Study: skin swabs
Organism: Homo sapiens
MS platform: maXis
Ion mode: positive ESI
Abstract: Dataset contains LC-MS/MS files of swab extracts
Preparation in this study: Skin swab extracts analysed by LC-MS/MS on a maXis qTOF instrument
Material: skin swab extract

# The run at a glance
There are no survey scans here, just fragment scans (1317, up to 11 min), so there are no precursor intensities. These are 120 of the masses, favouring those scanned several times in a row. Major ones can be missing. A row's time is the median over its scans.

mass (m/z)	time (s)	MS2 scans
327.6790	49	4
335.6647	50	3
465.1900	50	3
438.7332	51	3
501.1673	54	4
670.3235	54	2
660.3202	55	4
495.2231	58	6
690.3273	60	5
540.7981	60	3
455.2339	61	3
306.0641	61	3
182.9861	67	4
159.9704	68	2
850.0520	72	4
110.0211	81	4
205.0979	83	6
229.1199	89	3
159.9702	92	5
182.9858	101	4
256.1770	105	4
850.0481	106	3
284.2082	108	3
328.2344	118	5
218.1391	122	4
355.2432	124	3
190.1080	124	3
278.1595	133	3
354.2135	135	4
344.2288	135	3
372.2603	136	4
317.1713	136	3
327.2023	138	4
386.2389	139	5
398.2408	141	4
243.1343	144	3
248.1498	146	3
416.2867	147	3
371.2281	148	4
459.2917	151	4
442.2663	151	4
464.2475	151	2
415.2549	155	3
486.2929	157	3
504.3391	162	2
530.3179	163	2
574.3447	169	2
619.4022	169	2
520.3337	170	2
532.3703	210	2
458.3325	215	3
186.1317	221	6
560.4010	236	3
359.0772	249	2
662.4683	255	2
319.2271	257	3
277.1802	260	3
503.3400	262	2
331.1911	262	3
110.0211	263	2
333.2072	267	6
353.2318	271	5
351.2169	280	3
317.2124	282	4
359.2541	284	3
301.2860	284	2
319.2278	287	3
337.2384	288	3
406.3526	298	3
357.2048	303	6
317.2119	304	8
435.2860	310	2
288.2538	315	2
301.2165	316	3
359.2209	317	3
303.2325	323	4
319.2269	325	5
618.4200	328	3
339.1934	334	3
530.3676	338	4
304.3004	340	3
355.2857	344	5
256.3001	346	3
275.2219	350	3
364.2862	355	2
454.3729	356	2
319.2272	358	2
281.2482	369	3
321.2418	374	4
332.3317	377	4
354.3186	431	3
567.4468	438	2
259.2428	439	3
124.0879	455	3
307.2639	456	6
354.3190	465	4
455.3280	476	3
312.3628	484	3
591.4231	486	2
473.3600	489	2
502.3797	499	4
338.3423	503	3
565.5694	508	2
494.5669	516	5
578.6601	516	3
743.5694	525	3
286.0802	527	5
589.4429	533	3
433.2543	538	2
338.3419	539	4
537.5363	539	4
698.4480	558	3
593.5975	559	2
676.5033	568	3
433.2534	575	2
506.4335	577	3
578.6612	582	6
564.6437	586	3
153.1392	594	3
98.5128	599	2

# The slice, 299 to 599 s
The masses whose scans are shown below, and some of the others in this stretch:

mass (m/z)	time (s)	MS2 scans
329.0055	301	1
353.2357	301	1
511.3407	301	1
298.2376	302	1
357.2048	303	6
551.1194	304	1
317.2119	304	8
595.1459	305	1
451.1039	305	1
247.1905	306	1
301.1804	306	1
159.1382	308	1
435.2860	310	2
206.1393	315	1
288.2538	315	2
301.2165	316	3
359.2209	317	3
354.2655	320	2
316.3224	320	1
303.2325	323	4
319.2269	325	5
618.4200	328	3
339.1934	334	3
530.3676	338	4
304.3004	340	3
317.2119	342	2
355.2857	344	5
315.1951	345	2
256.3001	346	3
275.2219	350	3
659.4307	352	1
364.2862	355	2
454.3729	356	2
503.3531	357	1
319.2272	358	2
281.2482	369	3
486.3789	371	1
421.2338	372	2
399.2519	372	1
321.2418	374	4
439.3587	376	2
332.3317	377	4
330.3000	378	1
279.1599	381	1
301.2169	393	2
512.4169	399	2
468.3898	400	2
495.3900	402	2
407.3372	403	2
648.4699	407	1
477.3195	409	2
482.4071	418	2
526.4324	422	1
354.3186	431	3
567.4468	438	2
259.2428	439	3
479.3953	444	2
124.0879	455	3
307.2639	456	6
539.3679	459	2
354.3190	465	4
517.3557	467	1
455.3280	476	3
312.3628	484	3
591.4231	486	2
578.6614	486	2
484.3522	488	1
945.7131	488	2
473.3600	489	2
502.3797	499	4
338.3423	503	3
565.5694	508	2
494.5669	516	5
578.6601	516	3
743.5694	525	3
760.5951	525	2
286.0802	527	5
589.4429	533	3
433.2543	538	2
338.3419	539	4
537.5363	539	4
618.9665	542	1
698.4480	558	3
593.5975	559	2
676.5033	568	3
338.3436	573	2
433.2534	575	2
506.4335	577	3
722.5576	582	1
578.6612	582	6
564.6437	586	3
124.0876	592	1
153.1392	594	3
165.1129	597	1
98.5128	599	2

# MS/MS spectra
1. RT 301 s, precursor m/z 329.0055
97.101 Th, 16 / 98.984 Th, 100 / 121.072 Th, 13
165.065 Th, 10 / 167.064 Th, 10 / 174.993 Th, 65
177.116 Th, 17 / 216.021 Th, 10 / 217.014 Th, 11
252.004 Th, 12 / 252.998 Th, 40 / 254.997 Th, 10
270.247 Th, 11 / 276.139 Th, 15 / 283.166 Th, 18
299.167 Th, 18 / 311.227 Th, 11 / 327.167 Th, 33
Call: Fragments with one fitting formula: 97.101 C7H13+. No confident formula. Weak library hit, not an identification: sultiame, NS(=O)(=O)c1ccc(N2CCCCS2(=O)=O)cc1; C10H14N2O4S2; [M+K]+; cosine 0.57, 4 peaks.

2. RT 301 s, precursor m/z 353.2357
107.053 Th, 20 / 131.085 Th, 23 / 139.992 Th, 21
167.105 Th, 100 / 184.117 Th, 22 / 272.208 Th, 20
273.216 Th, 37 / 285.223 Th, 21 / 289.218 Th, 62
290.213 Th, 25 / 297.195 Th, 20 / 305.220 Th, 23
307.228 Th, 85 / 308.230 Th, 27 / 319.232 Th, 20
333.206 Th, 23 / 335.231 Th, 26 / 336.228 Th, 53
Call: Ion formula C20H33O5+; adduct and structure open. This scan alone may not settle the call. Some main peaks are unassigned, so the spectrum may be mixed.

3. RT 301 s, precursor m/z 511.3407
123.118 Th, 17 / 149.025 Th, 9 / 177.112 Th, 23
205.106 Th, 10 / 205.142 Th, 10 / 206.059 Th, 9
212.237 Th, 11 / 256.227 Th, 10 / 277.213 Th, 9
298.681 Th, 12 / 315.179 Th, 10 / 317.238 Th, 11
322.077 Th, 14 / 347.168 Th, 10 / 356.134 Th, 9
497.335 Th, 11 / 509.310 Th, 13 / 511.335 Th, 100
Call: Tentative composition C30H48NaO5+. Another ion of the same compound would help confirm this.

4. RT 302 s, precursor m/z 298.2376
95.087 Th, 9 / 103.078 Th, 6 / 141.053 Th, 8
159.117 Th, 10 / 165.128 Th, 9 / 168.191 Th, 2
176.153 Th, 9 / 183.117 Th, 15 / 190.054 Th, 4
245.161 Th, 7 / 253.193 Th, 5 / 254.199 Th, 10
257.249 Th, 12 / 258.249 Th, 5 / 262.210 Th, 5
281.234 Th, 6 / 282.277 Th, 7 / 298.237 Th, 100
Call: Ion formula C17H32NO3+; adduct and structure open. This scan alone may not settle the call.

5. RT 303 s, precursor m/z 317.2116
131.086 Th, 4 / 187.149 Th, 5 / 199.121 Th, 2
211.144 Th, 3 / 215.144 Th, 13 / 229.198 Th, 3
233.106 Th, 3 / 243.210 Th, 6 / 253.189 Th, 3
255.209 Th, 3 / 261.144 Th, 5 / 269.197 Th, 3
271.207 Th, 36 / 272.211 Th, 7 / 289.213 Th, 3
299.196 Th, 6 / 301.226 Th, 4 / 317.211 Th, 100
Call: C20H29O3+; most likely C20H28O3 as [M+H]+. No structure assigned.
Peak formulas, by exact mass:
317.211: C20H29O3+ (precursor)
289.213: C19H29O2+
271.207: C19H27O+
255.209: C19H27+
243.210: C18H27+
215.144: C15H19O+
187.149: C14H19+
131.086: C10H11+

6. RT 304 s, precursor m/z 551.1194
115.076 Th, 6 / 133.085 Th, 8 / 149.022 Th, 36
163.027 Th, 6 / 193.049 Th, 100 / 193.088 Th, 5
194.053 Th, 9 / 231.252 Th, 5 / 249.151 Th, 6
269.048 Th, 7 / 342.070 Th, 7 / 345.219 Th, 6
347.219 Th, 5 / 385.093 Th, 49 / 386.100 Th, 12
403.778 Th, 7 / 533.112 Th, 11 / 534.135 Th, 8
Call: Tentatively O=C(O)c1ccc(C(=O)OCCOC(=O)c2ccc(C(=O)OCCOC(=O)c3ccc(C(=O)O)cc3)cc2)cc1 (C28H22O12, [M+H]+). Class: Carboxylic acids and derivatives. This scan alone may not settle the call.
Candidates for C28H22O12 [M+H]+, with the chance of each:
O=C(O)c1ccc(C(=O)OCCOC(=O)c2ccc(C(=O)OCCOC(=O)c3ccc(C(=O)O)cc3)cc2)cc1, p=66%
not listed, p=34%
Peak formulas, by exact mass:
533.112: C28H21O11+
385.093: C20H17O8+
269.048: C8H13O10+
193.088: C11H13O3+
193.049: C10H9O4+
149.022: C8H5O3+
115.076: C6H11O2+

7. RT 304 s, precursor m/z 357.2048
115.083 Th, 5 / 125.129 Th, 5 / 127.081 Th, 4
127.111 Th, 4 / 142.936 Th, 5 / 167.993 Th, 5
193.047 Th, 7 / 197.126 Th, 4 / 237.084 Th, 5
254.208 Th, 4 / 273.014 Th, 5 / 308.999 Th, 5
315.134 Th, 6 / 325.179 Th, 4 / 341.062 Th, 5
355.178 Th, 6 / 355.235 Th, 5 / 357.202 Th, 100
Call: Tentative composition C20H30NaO4+. This scan alone may not settle the call.

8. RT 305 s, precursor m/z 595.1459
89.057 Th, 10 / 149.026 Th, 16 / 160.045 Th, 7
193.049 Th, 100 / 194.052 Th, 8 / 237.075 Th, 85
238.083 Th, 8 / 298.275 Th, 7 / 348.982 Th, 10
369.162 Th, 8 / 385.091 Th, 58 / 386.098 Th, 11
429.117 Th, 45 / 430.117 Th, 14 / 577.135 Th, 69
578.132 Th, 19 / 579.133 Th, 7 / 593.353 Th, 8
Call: Tentatively O=C(O)c1ccc(C(=O)OCCOC(=O)c2ccc(C(=O)OCCOC(=O)c3ccc(C(=O)OCCO)cc3)cc2)cc1 (C30H26O13, [M+H]+).
Candidates for C30H26O13 [M+H]+, with the chance of each:
O=C(O)c1ccc(C(=O)OCCOC(=O)c2ccc(C(=O)OCCOC(=O)c3ccc(C(=O)OCCO)cc3)cc2)cc1, p=57%
not listed, p=43%
Peak formulas, by exact mass:
577.135: C30H25O12+
429.117: C22H21O9+
385.091: C20H17O8+
237.075: C12H13O5+
193.049: C10H9O4+

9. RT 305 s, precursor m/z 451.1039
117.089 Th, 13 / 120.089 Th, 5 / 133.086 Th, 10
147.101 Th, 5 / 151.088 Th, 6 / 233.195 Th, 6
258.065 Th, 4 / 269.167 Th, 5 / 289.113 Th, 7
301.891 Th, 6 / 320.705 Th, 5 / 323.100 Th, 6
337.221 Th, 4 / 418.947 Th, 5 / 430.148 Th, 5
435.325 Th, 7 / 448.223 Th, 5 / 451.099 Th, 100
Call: Tentative composition C22H20NaO9+. Another ion of the same compound would help confirm this.

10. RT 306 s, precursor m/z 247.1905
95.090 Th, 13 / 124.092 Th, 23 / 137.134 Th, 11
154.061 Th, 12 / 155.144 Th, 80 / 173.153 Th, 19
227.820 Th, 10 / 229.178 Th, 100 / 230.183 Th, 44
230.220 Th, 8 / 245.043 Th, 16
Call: A weak lead: MG 10:0, C13H26O4, [M+H]+. This scan alone may not settle the call.
Peak formulas, by exact mass:
229.178: C13H25O3+
173.153: C10H21O2+
155.144: C10H19O+
137.134: C10H17+

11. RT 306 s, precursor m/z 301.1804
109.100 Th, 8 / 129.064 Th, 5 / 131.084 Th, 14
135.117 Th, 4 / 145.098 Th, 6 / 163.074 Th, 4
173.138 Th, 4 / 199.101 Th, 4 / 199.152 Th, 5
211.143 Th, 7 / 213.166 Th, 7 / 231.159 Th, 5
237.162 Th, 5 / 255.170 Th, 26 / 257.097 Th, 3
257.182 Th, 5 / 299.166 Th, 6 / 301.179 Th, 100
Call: Tentative composition C19H25O3+.

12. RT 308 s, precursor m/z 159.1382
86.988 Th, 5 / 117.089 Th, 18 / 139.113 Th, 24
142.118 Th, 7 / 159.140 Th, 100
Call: C9H19O2+; most likely C9H18O2 as [M+H]+. No structure assigned.

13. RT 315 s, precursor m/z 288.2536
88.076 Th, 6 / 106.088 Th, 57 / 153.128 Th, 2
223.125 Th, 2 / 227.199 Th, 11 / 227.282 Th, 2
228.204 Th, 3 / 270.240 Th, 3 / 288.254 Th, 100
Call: [M+H]+ of C16H33NO3: Lauryl diethanolamide, CCCCCCCCCCCC(=O)N(CCO)CCO, or an isomer much like it. Class: Fatty Acyls.
Candidates for C16H33NO3 [M+H]+, with the chance of each:
Lauryl diethanolamide, CCCCCCCCCCCC(=O)N(CCO)CCO, p=15%
not listed, p=85%
Peak formulas, by exact mass:
288.254: C16H34NO3+ (precursor)
270.240: C16H32NO2+
227.199: C14H27O2+
106.088: C4H12NO2+
88.076: C4H10NO+

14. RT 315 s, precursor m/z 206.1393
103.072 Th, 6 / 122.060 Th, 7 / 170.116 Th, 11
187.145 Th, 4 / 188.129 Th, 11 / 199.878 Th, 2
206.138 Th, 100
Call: Ion formula C9H20NO4+; adduct and structure open.
Candidates for C9H19NO4 [M+H]+, with the chance of each:
Dexpanthenol, CC(C)(CO)C(O)C(=O)NCCCO, p=7%
2-(hydroxymethyl)-6-propylpiperidine-3,4,5-triol, CCCC1NC(CO)C(O)C(O)C1O, p=5%
not listed, p=88%
Peak formulas, by exact mass:
206.138: C9H20NO4+ (precursor)
188.129: C9H18NO3+
170.116: C9H16NO2+
122.060: C7H8NO+

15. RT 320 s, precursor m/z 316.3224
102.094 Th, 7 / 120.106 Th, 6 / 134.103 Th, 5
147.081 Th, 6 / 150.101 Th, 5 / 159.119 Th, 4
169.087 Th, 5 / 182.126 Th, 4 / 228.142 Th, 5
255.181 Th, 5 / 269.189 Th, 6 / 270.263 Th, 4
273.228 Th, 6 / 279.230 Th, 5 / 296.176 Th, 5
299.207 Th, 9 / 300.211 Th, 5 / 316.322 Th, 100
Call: Tentative composition C19H42NO2+. This spectrum alone may not be enough to confirm it.

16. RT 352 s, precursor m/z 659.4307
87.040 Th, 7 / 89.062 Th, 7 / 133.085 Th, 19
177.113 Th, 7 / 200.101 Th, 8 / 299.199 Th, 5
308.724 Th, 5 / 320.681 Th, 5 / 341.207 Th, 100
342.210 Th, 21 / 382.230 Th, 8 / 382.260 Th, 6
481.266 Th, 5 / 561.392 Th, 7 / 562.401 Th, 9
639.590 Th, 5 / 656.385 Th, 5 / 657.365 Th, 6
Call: Ion formula C40H60NaO6+; adduct and structure open. Another ion of the same compound would help confirm this.

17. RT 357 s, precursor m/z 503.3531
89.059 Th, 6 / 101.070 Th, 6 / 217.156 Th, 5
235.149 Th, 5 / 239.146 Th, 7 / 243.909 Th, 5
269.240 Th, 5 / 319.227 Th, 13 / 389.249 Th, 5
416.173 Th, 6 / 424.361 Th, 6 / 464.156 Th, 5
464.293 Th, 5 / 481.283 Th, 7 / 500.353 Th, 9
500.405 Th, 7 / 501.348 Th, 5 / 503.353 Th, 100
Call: Fragments with one fitting formula: 101.070 C4H9N2O+, 89.059 C4H9O2+. Commonly read as 89.059 (polyethylene glycol unit), though other structures fit. No confident formula. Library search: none.

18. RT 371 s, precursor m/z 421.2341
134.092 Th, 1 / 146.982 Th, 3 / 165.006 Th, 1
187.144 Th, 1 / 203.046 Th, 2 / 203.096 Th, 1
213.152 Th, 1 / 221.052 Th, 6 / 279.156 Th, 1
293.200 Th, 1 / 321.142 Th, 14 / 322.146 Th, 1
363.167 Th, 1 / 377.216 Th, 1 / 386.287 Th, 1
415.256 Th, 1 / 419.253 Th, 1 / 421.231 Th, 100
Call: Level 3: C18H39O7P | [M+Na]+ | Tri(butoxyethyl)phosphate or isomer | CCCCOCCOP(=O)(OCCOCCCC)OCCOCCCC.
Peak formulas, by exact mass:
421.231: C18H39NaO7P+ (precursor)
321.142: C12H27NaO6P+
146.982: C2H5NaO4P+

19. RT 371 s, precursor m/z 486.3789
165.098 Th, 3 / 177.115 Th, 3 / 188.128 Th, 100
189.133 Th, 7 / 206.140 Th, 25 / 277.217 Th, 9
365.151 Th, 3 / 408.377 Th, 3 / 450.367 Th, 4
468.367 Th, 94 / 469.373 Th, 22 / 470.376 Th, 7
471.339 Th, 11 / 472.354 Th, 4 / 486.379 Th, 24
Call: Precursor loses H2O to 468.367. No confident formula. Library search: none.

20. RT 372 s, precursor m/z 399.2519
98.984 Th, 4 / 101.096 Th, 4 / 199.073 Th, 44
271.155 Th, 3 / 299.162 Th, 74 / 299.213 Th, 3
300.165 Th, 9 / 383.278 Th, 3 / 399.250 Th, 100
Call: Appears at about the same time as scan 18, and the two masses fit one molecule, C18H39O7P, as [M+Na]+ there and [M+H]+ here. C18H39O7P, [M+H]+: Tri(butoxyethyl)phosphate or an isomer (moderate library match). CCCCOCCOP(=O)(OCCOCCCC)OCCOCCCC Could also be CCCCOC(C)OP(=O)(OC(C)OCCCC)OC(C)OCCCC.
Peak formulas, by exact mass:
399.250: C18H40O7P+ (precursor)
299.162: C12H28O6P+
101.096: C6H13O+
98.984: H4O4P+

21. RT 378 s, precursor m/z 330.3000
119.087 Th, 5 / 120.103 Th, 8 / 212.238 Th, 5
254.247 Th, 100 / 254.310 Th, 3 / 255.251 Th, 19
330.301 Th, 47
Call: C19H40NO3+; most likely C19H39NO3 as [M+H]+. No structure assigned.
Peak formulas, by exact mass:
330.301: C19H40NO3+ (precursor)
254.247: C16H32NO+
212.238: C14H30N+
120.103: C5H14NO2+
119.087: C9H11+

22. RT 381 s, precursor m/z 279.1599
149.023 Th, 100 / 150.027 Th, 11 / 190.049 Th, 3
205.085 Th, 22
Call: C16H23O4+; most likely C16H22O4 as [M+H]+. No structure assigned.
Peak formulas, by exact mass:
205.085: C12H13O3+
149.023: C8H5O3+

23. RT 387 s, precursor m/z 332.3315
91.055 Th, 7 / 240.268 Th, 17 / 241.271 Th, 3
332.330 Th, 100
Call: [M]+ of C23H42N: Benzyl-dimethyl-tetradecylammonium, CCCCCCCCCCCCCC[N+](C)(C)Cc1ccccc1, or an isomer much like it.
Peak formulas, by exact mass:
332.330: C23H42N+ (precursor)
240.268: C16H34N+
91.055: C7H7+

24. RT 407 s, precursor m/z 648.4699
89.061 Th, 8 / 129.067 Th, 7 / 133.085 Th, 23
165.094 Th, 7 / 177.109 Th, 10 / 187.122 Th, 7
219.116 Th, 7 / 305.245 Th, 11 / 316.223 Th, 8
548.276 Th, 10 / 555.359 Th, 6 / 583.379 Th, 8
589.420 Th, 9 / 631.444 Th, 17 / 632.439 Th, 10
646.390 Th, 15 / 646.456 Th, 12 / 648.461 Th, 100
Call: Precursor loses NH3 to 631.444. Fragments with one fitting formula: 89.061 C4H9O2+. Commonly read as 89.061 (polyethylene glycol unit), though other structures fit. No confident formula. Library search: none.

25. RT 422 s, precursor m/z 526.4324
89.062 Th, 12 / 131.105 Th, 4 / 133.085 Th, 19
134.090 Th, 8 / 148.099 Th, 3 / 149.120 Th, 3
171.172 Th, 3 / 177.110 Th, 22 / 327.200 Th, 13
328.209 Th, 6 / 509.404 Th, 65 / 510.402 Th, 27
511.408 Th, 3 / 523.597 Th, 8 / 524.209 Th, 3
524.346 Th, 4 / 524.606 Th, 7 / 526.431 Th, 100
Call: Ion formula C27H60NO8+; adduct and structure open.
Peak formulas, by exact mass:
526.431: C27H60NO8+ (precursor)
510.402: C26H56NO8+
509.404: C27H57O8+
327.200: C14H31O8+
171.172: C11H23O+
131.105: C7H15O2+

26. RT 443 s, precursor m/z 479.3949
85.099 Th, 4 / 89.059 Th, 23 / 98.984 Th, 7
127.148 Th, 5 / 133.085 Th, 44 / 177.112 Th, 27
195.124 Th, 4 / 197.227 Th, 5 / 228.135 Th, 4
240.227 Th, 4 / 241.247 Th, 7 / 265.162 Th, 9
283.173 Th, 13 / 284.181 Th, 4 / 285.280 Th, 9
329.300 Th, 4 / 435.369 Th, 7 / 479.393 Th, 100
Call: C26H55O7+; most likely C26H54O7 as [M+H]+. No structure assigned.
Candidates for C26H54O7 [M+H]+, with the chance of each:
3,6,9,12,15,18-Hexaoxadotriacontan-1-ol, CCCCCCCCCCCCCCOCCOCCOCCOCCOCCOCCO, p=47%
not listed, p=53%
Peak formulas, by exact mass:
479.393: C26H55O7+ (precursor)
435.369: C24H51O6+
285.280: C18H37O2+
283.173: C12H27O7+
265.162: C12H25O6+
197.227: C14H29+
195.124: C8H19O5+
127.148: C9H19+
85.099: C6H13+

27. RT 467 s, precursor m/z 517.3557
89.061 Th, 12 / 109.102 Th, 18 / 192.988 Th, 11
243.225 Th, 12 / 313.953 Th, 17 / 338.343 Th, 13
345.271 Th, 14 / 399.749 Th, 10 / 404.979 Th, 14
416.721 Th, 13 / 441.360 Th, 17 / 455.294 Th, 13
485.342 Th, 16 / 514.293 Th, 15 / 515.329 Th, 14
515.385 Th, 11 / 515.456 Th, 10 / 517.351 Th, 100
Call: Fragments with one fitting formula: 109.102 C8H13+, 89.061 C4H9O2+. Commonly read as 89.061 (polyethylene glycol unit), though other structures fit. No confident formula. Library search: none.

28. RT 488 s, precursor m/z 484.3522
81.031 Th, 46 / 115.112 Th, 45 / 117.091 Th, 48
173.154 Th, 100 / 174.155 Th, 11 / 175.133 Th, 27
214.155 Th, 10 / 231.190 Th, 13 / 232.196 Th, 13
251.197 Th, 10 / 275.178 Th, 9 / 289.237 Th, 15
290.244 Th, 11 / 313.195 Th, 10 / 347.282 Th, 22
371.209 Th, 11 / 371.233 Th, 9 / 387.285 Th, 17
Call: Ranked ion formulas (unconfirmed): C29H46N3O3+, score 0.09. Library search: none.

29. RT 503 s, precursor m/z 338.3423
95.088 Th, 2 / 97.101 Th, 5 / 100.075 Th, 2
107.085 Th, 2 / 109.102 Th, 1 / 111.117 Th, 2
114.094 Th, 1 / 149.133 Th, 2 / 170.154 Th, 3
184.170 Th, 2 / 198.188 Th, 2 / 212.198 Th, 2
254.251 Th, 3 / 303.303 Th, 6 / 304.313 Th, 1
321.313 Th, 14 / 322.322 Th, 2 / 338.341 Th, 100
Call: C22H44NO+; most likely C22H43NO as [M+H]+. No structure assigned.
Peak formulas, by exact mass:
338.341: C22H44NO+ (precursor)
321.313: C22H41O+
303.303: C22H39+
184.170: C11H22NO+
170.154: C10H20NO+
149.133: C11H17+
111.117: C8H15+
109.102: C8H13+
107.085: C8H11+
100.075: C5H10NO+
97.101: C7H13+

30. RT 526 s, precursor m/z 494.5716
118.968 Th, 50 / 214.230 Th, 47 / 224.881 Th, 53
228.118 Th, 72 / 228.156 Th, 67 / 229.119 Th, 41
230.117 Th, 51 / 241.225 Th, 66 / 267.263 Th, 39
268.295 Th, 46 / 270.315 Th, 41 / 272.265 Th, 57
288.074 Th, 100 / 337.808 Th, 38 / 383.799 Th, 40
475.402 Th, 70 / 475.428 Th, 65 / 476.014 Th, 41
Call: Tentative composition C34H72N+. This scan alone may not settle the call.

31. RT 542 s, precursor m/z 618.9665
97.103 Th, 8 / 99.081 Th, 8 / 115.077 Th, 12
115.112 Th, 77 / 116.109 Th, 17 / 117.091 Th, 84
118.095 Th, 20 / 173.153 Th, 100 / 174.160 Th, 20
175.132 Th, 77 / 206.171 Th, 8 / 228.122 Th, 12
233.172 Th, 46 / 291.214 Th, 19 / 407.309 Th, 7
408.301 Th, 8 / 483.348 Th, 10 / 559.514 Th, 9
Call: Fragments with one fitting formula: 174.160 C8H20N3O+, 97.103 C7H13+. No confident formula. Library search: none.

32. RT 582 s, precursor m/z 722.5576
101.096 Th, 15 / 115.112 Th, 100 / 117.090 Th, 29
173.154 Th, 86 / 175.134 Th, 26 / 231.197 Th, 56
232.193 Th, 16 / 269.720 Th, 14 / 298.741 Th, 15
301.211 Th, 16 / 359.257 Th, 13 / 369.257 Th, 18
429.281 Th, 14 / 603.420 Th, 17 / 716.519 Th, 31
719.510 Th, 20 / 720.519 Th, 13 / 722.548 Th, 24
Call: Ranked ion formulas (unconfirmed): C42H76NO8+, score 0.36. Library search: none.

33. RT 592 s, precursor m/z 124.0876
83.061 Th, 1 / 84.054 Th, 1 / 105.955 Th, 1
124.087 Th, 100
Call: Ion formula C6H10N3+; adduct and structure open.
Peak formulas, by exact mass:
124.087: C6H10N3+ (precursor)
84.054: C3H6N3+
83.061: C4H7N2+

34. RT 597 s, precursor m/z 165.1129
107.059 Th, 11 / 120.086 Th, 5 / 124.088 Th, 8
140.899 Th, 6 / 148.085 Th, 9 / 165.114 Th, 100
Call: Ion formula C8H13N4+; adduct and structure open.
Peak formulas, by exact mass:
165.114: C8H13N4+ (precursor)
148.085: C8H10N3+
124.088: C6H10N3+
107.059: C6H7N2+

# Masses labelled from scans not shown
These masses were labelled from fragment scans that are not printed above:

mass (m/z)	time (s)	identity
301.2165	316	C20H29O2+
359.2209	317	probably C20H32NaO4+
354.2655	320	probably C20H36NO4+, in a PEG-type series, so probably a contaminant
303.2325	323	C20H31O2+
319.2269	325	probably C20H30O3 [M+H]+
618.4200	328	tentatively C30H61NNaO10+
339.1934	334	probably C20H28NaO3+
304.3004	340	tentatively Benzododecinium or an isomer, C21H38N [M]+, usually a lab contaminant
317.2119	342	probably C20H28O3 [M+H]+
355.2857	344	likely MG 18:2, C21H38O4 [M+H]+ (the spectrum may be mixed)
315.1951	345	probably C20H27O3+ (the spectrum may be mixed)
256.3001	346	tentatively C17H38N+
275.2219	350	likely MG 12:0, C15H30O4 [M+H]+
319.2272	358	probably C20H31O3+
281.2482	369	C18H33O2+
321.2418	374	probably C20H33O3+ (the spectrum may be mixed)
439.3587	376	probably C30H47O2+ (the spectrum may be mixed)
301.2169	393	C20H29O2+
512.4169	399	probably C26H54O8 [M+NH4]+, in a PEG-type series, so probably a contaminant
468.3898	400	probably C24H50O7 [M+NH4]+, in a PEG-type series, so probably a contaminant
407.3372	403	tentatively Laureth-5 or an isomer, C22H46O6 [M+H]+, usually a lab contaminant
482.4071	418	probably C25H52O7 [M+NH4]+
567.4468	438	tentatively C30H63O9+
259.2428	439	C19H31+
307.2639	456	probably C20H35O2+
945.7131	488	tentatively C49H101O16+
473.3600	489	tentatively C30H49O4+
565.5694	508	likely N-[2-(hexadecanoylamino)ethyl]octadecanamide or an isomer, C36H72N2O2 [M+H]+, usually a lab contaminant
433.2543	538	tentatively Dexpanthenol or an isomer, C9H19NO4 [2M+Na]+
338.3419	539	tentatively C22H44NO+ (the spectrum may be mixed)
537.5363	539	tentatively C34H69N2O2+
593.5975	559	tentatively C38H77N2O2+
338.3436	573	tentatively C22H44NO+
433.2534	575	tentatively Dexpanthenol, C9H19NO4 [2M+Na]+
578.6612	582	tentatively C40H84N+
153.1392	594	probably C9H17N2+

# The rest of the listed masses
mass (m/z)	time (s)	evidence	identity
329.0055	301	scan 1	unassigned
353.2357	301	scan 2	probably C20H33O5+ (the spectrum may be mixed)
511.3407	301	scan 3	tentatively C30H48NaO5+
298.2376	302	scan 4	probably C17H32NO3+
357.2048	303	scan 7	tentatively C20H30NaO4+
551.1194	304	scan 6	tentatively O=C(O)c1ccc(C(=O)OCCOC(=O)c2ccc(C(=O)OCCOC(=O)c3ccc(C(=O)O)cc3)cc2)cc1, C28H22O12 [M+H]+, usually a lab contaminant
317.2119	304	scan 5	probably C20H28O3 [M+H]+
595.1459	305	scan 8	tentatively O=C(O)c1ccc(C(=O)OCCOC(=O)c2ccc(C(=O)OCCOC(=O)c3ccc(C(=O)OCCO)cc3)cc2)cc1, C30H26O13 [M+H]+, usually a lab contaminant
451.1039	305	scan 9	tentatively C22H20NaO9+
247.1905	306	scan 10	tentatively MG 10:0, C13H26O4 [M+H]+
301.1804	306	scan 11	tentatively C19H25O3+
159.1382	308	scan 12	probably C9H18O2 [M+H]+
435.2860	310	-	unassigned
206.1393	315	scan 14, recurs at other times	C9H20NO4+ (perhaps background, or a peak's tail)
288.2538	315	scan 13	Lauryl diethanolamide or an isomer, C16H33NO3 [M+H]+, usually a lab contaminant
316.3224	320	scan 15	tentatively C19H42NO2+
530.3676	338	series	likely an ethoxylated polymer, in a series with steps of C2H4O
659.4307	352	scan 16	probably C40H60NaO6+
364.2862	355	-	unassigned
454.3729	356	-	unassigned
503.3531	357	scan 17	unassigned
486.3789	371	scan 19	unassigned
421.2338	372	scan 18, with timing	probably [M+Na]+ of the molecule that gives 399.2519 (tentatively Tri(butoxyethyl)phosphate or an isomer), usually a lab contaminant
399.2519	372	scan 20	tentatively Tri(butoxyethyl)phosphate or an isomer, C18H39O7P [M+H]+, usually a lab contaminant
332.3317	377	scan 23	Benzyl-dimethyl-tetradecylammonium or an isomer, C23H42N [M]+, usually a lab contaminant
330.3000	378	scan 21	probably C19H39NO3 [M+H]+
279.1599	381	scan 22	probably C16H22O4 [M+H]+
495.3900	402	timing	probably [M+H]+ of the molecule that gives 512.4169 (C26H54O8), in a PEG-type series, so probably a contaminant
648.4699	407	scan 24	unassigned
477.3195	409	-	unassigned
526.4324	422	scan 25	C27H60NO8+
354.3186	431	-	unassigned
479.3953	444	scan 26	probably C26H54O7 [M+H]+
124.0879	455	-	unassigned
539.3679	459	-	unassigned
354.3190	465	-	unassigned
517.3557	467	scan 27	unassigned
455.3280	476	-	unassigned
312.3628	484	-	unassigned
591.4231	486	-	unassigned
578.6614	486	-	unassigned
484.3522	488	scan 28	unassigned
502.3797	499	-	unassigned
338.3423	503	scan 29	probably C22H43NO [M+H]+
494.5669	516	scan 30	tentatively C34H72N+
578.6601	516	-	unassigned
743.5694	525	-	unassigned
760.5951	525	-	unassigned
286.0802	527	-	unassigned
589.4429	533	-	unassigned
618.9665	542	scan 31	unassigned
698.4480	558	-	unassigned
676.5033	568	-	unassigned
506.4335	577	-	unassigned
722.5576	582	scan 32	unassigned
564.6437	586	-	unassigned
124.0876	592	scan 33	C6H10N3+
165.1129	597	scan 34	C8H13N4+
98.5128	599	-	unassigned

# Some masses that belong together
- At 372 s, 2 masses probably come from one molecule, tentatively Tri(butoxyethyl)phosphate or an isomer (C18H39O7P), usually a lab contaminant: 399.2519 [M+H]+ and 421.2338 [M+Na]+.
- At 399 s, 2 masses probably come from one molecule, C26H54O8, in a PEG-type series, so probably a contaminant: 512.4169 [M+NH4]+ and 495.3900 [M+H]+.